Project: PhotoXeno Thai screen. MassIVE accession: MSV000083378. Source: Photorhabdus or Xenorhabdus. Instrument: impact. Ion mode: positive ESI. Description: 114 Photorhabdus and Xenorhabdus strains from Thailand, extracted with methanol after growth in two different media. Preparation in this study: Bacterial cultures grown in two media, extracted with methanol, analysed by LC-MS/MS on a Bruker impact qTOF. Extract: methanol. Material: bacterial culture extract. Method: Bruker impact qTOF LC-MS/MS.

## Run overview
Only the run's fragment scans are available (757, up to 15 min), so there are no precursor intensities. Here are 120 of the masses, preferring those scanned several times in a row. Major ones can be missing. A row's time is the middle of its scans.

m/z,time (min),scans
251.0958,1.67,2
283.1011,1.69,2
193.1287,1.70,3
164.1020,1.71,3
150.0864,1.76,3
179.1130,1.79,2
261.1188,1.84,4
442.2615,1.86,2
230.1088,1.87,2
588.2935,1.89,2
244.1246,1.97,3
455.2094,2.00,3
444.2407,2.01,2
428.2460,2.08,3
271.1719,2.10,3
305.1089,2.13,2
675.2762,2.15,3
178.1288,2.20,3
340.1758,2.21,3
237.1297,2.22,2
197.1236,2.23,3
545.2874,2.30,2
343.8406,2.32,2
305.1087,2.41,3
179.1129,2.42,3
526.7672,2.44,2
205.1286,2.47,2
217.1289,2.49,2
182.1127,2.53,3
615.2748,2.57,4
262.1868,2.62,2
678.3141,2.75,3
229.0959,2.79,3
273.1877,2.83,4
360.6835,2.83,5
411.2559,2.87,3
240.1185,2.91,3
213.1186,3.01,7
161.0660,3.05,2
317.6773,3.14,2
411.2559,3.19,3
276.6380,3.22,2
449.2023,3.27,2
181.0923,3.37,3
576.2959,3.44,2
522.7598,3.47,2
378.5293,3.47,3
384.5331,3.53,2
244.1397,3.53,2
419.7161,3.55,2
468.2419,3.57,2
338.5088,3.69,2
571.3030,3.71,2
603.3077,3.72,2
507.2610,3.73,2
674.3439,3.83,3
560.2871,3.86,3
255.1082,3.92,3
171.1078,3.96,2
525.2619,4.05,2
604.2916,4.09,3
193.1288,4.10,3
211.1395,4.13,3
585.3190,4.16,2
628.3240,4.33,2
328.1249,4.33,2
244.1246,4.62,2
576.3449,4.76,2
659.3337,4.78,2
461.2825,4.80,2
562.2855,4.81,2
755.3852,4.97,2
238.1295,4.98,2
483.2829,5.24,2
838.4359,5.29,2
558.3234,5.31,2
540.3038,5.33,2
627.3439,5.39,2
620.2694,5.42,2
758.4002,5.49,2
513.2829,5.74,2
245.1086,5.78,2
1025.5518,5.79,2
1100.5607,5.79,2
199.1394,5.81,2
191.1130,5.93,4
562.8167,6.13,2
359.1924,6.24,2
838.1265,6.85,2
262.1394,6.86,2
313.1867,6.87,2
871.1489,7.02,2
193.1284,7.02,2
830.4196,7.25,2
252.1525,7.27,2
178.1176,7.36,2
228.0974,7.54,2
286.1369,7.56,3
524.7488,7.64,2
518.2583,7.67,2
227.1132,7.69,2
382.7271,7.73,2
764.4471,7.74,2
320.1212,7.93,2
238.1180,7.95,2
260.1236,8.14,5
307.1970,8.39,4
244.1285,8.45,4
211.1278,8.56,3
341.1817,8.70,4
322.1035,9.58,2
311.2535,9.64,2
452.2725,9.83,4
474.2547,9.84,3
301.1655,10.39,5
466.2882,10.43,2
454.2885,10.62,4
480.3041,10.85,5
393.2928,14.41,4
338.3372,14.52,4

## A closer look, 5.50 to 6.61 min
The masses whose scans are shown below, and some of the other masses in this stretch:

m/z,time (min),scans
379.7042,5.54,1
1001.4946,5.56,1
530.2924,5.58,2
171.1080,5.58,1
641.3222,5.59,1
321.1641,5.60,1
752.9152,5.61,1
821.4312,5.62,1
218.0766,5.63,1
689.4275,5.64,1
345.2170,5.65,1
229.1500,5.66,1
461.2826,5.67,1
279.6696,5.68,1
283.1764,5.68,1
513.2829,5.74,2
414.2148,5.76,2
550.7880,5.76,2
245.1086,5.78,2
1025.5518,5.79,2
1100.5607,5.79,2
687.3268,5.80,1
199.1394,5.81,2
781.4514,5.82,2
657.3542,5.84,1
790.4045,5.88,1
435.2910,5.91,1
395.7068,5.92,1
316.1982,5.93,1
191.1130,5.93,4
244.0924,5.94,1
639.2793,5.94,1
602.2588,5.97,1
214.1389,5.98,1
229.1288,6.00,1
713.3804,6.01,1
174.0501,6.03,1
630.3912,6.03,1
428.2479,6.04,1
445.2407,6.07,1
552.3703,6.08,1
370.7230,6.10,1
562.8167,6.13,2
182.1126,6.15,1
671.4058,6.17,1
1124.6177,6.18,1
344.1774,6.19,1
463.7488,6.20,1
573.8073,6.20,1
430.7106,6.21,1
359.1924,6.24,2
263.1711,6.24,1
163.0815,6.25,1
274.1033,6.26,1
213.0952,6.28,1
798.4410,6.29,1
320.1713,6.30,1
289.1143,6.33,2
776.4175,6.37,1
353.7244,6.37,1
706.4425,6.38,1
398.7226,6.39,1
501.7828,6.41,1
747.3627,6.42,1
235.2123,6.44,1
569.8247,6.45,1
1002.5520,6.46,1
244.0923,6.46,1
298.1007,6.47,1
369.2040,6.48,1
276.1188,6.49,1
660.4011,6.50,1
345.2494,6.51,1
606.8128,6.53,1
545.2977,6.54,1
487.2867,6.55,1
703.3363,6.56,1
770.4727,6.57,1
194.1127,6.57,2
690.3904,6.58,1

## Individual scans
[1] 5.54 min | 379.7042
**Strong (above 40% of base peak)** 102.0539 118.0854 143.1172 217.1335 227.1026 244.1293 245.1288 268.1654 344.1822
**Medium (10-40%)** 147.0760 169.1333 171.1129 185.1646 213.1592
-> By mass alone: 118.0854 C5H12NO2+, 102.0539 C4H8NO2+. No formula scored well. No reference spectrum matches.

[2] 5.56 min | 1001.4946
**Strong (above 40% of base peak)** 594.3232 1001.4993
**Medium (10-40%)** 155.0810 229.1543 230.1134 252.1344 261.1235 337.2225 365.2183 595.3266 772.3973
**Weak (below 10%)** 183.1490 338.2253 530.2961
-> [M+H]+ of C50H68N10O12; a weak lead is CCC(C)C(NC(=O)C1CCCN1C(=O)CNC(=O)C1CCCN1C(=O)C(Cc1ccccc1)NC(=O)C1CCCN1C(=O)C(N)Cc1ccc(O)cc1)C(=O)N1CCCC1C(=O)NC(CC(N)=O)C(=O)O or something close to it. Likely class: Carboxylic acids and derivatives.
Fragment ions: 1001.4993: C50H69N10O12+ precursor; 229.1543: C11H21N2O3+; 183.1490: C10H19N2O+; 155.0810: C7H11N2O2+
Chance of each structure for C50H68N10O12 [M+H]+: CCC(C)C(NC(=O)C1CCCN1C(=O)CNC(=O)C1CCCN1C(=O)C(Cc1ccccc1)NC(=O)C1CCCN1C(=O)C(N)Cc1ccc(O)cc1)C(=O)N1CCCC1C(=O)NC(CC(N)=O)C(=O)O (0.38); other (0.62)

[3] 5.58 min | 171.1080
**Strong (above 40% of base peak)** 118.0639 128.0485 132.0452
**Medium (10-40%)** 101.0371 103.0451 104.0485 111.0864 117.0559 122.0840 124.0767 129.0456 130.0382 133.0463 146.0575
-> Precursor loses C2H4O2 to 111.0864, C5H8 to 103.0451. No formula scored well. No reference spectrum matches.

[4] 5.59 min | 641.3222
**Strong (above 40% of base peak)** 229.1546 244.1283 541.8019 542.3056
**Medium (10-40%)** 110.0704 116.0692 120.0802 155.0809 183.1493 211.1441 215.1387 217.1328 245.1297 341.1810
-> By mass alone: 116.0692 C5H10NO2+. No formula scored well. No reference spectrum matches.

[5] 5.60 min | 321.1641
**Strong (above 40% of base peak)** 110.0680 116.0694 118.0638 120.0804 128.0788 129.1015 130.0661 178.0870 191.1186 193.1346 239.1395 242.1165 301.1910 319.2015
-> By mass alone: 116.0694 C5H10NO2+. No formula scored well. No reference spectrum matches.

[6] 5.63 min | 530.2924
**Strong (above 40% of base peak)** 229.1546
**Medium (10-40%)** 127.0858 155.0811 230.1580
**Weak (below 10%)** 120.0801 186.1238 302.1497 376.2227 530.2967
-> C27H40N5O6+; most likely C27H39N5O6 as [M+H]+. No structure assigned. Likely class: Polypeptides.
Fragment ions: 530.2967: C27H40N5O6+ precursor; 302.1497: C16H20N3O3+; 229.1546: C11H21N2O3+; 186.1238: C8H16N3O2+; 155.0811: C7H11N2O2+; 127.0858: C6H11N2O+
Chance of each structure for C27H39N5O6 [M+H]+: CCC(C)C(NC(=O)C1CCCN1C(=O)C(Cc1ccccc1)NC(=O)C1CCCN1C(=O)CN)C(=O)O (0.49); CC(C)CC(NC(=O)C1CCCN1C(=O)C(Cc1ccccc1)NC(=O)C1CCCN1C(=O)CN)C(=O)O (0.21); other (0.30)

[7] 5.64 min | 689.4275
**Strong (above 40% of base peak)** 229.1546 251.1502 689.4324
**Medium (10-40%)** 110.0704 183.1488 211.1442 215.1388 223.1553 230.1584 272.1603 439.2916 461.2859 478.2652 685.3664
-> [M+H]+ of C34H56N8O7; a weak lead is CC(C)CC(N)C(=O)NC(Cc1cnc[nH]1)C(=O)NC(CC(C)C)C(=O)N1CCCC1C(=O)NC(CC(C)C)C(=O)N1CCCC1C(=O)O or something close to it.
Fragment ions: 689.4324: C34H57N8O7+ precursor; 478.2652: C23H36N5O6+; 215.1388: C10H19N2O3+; 211.1442: C11H19N2O2+; 183.1488: C10H19N2O+; 110.0704: C5H8N3+

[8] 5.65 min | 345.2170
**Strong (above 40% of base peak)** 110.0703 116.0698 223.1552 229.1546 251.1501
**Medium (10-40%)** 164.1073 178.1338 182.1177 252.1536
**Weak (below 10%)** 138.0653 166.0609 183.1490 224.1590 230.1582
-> Reads as magnesium adduct ion (MgC13H34N2O5Na+).

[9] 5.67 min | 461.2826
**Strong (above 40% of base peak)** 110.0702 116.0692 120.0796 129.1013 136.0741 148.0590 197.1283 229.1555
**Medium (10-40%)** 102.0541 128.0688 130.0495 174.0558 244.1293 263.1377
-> By mass alone: 116.0692 C5H10NO2+, 102.0541 C4H8NO2+. Tentative formulas, best first: C22H41N2O8+ 0.12. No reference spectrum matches.

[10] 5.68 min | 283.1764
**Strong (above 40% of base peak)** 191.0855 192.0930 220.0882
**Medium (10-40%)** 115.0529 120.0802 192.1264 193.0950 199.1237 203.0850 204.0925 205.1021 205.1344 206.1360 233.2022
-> Tentative formulas, best first: C18H23N2O+ 0.25. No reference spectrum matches.

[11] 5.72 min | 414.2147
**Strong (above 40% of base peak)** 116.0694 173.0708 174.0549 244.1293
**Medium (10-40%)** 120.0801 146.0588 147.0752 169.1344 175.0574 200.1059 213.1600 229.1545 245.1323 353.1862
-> By mass alone: 169.1344 C9H17N2O+, 116.0694 C5H10NO2+. No formula scored well. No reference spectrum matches.

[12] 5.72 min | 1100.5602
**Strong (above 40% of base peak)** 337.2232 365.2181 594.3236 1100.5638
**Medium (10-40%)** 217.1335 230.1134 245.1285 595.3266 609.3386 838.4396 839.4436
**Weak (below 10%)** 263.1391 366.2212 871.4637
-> Ion formula C55H78N11O13+; adduct and structure open. Likely class: Carboxylic acids and derivatives.
Fragment ions: 1100.5638: C55H78N11O13+ precursor; 217.1335: C13H17N2O+

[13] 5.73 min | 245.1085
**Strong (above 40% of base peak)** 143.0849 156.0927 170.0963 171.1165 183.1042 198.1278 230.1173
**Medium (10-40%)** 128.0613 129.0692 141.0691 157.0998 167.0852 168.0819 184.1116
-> Tentative formulas, best first: C14H17N2S+ 0.82. If right, neutral C14H16N2S, [M+H]+. Under C14H17N2S+: fragments: 198.1278 C14H16N+, 184.1116 C13H14N+, 171.1165 C13H15+, 170.0963 C12H12N+, 168.0819 C9H14NS+, 167.0852 C13H11+, 157.0998 C12H13+, 143.0849 C11H11+, 141.0691 C11H9+, 129.0692 C10H9+. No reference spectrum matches.

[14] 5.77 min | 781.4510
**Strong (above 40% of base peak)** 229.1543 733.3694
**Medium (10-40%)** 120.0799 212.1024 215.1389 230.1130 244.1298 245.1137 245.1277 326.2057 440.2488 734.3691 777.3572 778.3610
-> No formula scored well. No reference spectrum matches.

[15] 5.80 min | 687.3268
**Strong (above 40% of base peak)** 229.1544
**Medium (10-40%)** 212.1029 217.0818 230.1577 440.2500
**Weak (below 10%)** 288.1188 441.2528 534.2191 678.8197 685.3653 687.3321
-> No formula scored well. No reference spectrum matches.

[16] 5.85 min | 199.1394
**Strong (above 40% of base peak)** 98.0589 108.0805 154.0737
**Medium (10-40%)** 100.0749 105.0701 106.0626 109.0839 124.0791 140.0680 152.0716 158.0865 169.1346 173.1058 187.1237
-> Precursor loses C3H9N to 140.0680. No formula scored well. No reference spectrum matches.

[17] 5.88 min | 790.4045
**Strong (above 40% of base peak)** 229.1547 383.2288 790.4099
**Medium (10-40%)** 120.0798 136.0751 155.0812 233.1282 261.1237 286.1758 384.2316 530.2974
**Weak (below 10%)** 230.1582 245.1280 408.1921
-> Likely CCC(C)C(NC(=O)C1CCCN1C(=O)CNC(=O)C1CCCN1C(=O)C(Cc1ccccc1)NC(=O)C1CCCN1C(=O)C(N)Cc1ccc(O)cc1)C(=O)O or a close isomer (C41H55N7O9, [M+H]+).
Fragment ions: 790.4099: C41H56N7O9+ precursor; 245.1280: C14H17N2O2+; 233.1282: C13H17N2O2+; 155.0812: C7H11N2O2+; 136.0751: C8H10NO+

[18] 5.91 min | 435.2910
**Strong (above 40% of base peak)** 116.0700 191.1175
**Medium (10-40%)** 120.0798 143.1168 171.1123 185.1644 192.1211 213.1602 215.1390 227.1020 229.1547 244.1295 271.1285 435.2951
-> By mass alone: 116.0700 C5H10NO2+. No formula scored well. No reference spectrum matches.

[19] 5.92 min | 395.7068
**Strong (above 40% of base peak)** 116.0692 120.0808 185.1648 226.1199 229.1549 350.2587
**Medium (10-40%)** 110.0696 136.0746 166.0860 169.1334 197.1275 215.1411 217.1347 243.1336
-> By mass alone: 116.0692 C5H10NO2+. No formula scored well. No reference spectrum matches.

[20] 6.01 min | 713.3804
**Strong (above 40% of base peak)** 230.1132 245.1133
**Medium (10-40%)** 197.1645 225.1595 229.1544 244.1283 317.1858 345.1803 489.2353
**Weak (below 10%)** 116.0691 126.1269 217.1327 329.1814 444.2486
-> By mass alone: 126.1269 C8H16N+, 116.0691 C5H10NO2+. No formula scored well. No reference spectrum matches.

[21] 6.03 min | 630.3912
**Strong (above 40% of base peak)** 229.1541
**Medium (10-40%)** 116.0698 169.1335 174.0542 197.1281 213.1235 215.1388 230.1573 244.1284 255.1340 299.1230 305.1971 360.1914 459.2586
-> By mass alone: 116.0698 C5H10NO2+. No formula scored well. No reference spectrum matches.

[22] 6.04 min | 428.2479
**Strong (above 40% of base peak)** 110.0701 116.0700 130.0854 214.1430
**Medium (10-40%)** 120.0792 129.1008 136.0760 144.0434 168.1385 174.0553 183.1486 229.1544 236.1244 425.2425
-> By mass alone: 116.0700 C5H10NO2+. No formula scored well. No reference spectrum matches.

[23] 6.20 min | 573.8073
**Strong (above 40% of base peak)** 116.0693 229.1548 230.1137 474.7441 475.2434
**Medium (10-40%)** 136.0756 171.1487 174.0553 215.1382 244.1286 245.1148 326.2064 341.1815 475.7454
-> By mass alone: 116.0693 C5H10NO2+. No formula scored well. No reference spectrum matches.

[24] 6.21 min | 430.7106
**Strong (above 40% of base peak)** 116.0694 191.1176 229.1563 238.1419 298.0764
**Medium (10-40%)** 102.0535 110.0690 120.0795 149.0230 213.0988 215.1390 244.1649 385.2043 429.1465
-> By mass alone: 116.0694 C5H10NO2+, 102.0535 C4H8NO2+. No formula scored well. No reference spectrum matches.

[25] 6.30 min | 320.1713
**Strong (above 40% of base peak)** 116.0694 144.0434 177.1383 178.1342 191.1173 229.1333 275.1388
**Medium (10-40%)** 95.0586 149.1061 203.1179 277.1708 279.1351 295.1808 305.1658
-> By mass alone: 116.0694 C5H10NO2+. Tentative formulas, best first: C20H22N3O+ 0.09. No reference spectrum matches.

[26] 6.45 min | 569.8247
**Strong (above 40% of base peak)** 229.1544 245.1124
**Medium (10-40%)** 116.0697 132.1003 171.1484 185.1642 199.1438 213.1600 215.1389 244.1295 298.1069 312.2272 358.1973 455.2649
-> By mass alone: 116.0697 C5H10NO2+. No formula scored well. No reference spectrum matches.

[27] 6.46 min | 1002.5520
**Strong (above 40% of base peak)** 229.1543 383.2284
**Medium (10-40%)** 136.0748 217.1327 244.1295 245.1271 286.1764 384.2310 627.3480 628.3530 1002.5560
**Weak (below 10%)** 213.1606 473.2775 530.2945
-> C52H76N9O11+; most likely C52H75N9O11 as [M+H]+. No structure assigned.
Fragment ions: 1002.5560: C52H76N9O11+ precursor; 229.1543: C11H21N2O3+; 217.1327: C13H17N2O+; 136.0748: C8H10NO+

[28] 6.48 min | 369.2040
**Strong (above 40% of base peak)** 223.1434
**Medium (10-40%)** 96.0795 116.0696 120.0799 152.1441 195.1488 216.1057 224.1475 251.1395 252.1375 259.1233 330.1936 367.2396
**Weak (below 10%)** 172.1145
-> By mass alone: 152.1441 C10H18N+, 116.0696 C5H10NO2+. No formula scored well. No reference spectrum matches.

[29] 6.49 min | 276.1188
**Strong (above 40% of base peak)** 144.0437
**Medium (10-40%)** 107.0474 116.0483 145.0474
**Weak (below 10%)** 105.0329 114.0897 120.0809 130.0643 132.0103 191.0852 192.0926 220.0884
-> Tentative formulas, best first: C15H18NO4+ 0.17. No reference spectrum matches.

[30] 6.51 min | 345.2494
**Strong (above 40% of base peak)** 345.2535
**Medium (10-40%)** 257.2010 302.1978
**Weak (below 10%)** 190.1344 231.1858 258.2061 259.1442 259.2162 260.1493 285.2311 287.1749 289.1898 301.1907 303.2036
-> Precursor loses C4H8 to 289.1898, C2H4O2 to 285.2311. Tentative formulas, best first: C21H33N2O2+ 0.16. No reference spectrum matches.

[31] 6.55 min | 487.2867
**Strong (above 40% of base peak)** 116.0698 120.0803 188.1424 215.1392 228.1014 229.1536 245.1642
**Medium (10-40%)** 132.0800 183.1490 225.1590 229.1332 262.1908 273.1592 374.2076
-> Best ion formula, uncertain: C26H39N4O5+. This scan alone may not settle the call.
Fragment ions: 273.1592: C16H21N2O2+; 262.1908: C15H24N3O+; 245.1642: C15H21N2O+; 229.1536: C11H21N2O3+; 229.1332: C14H17N2O+; 228.1014: C14H14NO2+; 225.1590: C12H21N2O2+; 215.1392: C10H19N2O3+; 188.1424: C13H18N+; 183.1490: C10H19N2O+; 132.0800: C9H10N+; 116.0698: C5H10NO2+

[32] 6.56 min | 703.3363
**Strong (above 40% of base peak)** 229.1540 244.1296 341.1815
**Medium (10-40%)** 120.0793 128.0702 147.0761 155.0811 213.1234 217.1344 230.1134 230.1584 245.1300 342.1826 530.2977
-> No formula scored well. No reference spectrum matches.

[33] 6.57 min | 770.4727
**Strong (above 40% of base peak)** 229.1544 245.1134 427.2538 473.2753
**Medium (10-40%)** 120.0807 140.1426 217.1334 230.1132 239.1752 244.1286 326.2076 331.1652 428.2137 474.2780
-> C40H64N7O8+; most likely C40H63N7O8 as [M+H]+. No structure assigned. This scan alone may not settle the call.
Fragment ions: 229.1544: C11H21N2O3+; 217.1334: C13H17N2O+; 140.1426: C9H18N+
Chance of each structure for C40H63N7O8 [M+H]+: CC(C)CC(NC(=O)C(Cc1ccccc1)NC(=O)C1CCCN1C(=O)C1CCCN1C(=O)C(NC(=O)C(NC(=O)C(N)C(C)C)C(C)C)C(C)C)C(=O)O (in silico) (0.11); other (0.89)

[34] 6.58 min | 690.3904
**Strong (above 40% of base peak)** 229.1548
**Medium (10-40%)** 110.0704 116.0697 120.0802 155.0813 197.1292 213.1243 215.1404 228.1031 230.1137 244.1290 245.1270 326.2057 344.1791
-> By mass alone: 116.0697 C5H10NO2+. No formula scored well. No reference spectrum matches.

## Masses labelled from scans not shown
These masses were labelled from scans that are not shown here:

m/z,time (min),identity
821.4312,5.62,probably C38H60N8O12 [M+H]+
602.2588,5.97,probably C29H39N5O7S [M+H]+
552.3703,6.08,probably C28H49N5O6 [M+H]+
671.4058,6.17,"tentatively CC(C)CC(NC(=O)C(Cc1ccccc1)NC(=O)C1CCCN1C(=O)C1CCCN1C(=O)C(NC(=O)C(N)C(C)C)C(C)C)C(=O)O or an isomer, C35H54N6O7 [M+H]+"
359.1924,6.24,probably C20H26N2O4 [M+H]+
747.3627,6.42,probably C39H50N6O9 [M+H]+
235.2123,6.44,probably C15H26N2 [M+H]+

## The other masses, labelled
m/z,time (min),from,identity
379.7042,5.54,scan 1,unlabelled
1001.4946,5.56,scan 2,"tentatively CCC(C)C(NC(=O)C1CCCN1C(=O)CNC(=O)C1CCCN1C(=O)C(Cc1ccccc1)NC(=O)C1CCCN1C(=O)C(N)Cc1ccc(O)cc1)C(=O)N1CCCC1C(=O)NC(CC(N)=O)C(=O)O or an isomer, C50H68N10O12 [M+H]+"
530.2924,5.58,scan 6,probably C27H39N5O6 [M+H]+
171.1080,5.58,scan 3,unlabelled
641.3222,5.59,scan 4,unlabelled
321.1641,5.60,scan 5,unlabelled
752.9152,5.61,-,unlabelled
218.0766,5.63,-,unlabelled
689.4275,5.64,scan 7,"tentatively CC(C)CC(N)C(=O)NC(Cc1cnc[nH]1)C(=O)NC(CC(C)C)C(=O)N1CCCC1C(=O)NC(CC(C)C)C(=O)N1CCCC1C(=O)O or an isomer, C34H56N8O7 [M+H]+"
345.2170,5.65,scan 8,probably a magnesium adduct ion
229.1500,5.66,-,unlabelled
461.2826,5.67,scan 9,unlabelled
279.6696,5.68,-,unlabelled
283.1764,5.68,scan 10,unlabelled
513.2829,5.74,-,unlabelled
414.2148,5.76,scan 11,unlabelled
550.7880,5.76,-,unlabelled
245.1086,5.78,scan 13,unlabelled
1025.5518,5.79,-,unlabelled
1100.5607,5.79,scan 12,C55H78N11O13+
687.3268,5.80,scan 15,unlabelled
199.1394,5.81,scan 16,unlabelled
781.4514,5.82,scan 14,unlabelled
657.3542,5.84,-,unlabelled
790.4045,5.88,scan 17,"likely CCC(C)C(NC(=O)C1CCCN1C(=O)CNC(=O)C1CCCN1C(=O)C(Cc1ccccc1)NC(=O)C1CCCN1C(=O)C(N)Cc1ccc(O)cc1)C(=O)O or an isomer, C41H55N7O9 [M+H]+"
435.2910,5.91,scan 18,unlabelled
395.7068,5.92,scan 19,unlabelled
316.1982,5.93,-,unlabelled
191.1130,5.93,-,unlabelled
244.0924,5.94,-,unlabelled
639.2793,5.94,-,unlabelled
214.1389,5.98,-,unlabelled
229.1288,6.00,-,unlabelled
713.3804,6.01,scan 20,unlabelled
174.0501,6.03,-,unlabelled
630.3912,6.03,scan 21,unlabelled
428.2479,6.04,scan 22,unlabelled
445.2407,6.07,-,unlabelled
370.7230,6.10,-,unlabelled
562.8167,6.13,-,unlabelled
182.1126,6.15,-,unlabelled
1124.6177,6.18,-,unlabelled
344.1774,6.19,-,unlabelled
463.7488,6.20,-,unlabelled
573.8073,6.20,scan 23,unlabelled
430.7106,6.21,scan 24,unlabelled
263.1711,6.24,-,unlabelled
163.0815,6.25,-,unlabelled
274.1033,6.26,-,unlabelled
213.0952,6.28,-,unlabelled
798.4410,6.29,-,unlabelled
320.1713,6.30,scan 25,unlabelled
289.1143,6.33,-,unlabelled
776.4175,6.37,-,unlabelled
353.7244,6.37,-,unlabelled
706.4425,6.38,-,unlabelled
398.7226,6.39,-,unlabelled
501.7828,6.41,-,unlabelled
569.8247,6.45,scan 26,unlabelled
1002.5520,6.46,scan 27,probably C52H75N9O11 [M+H]+
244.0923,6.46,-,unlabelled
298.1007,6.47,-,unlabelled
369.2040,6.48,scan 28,unlabelled
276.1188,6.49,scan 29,unlabelled
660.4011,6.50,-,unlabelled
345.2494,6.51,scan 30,unlabelled
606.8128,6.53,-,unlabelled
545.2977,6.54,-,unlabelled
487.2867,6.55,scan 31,tentatively C26H39N4O5+
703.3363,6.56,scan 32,unlabelled
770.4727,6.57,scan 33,probably C40H63N7O8 [M+H]+
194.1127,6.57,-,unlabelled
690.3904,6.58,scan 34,unlabelled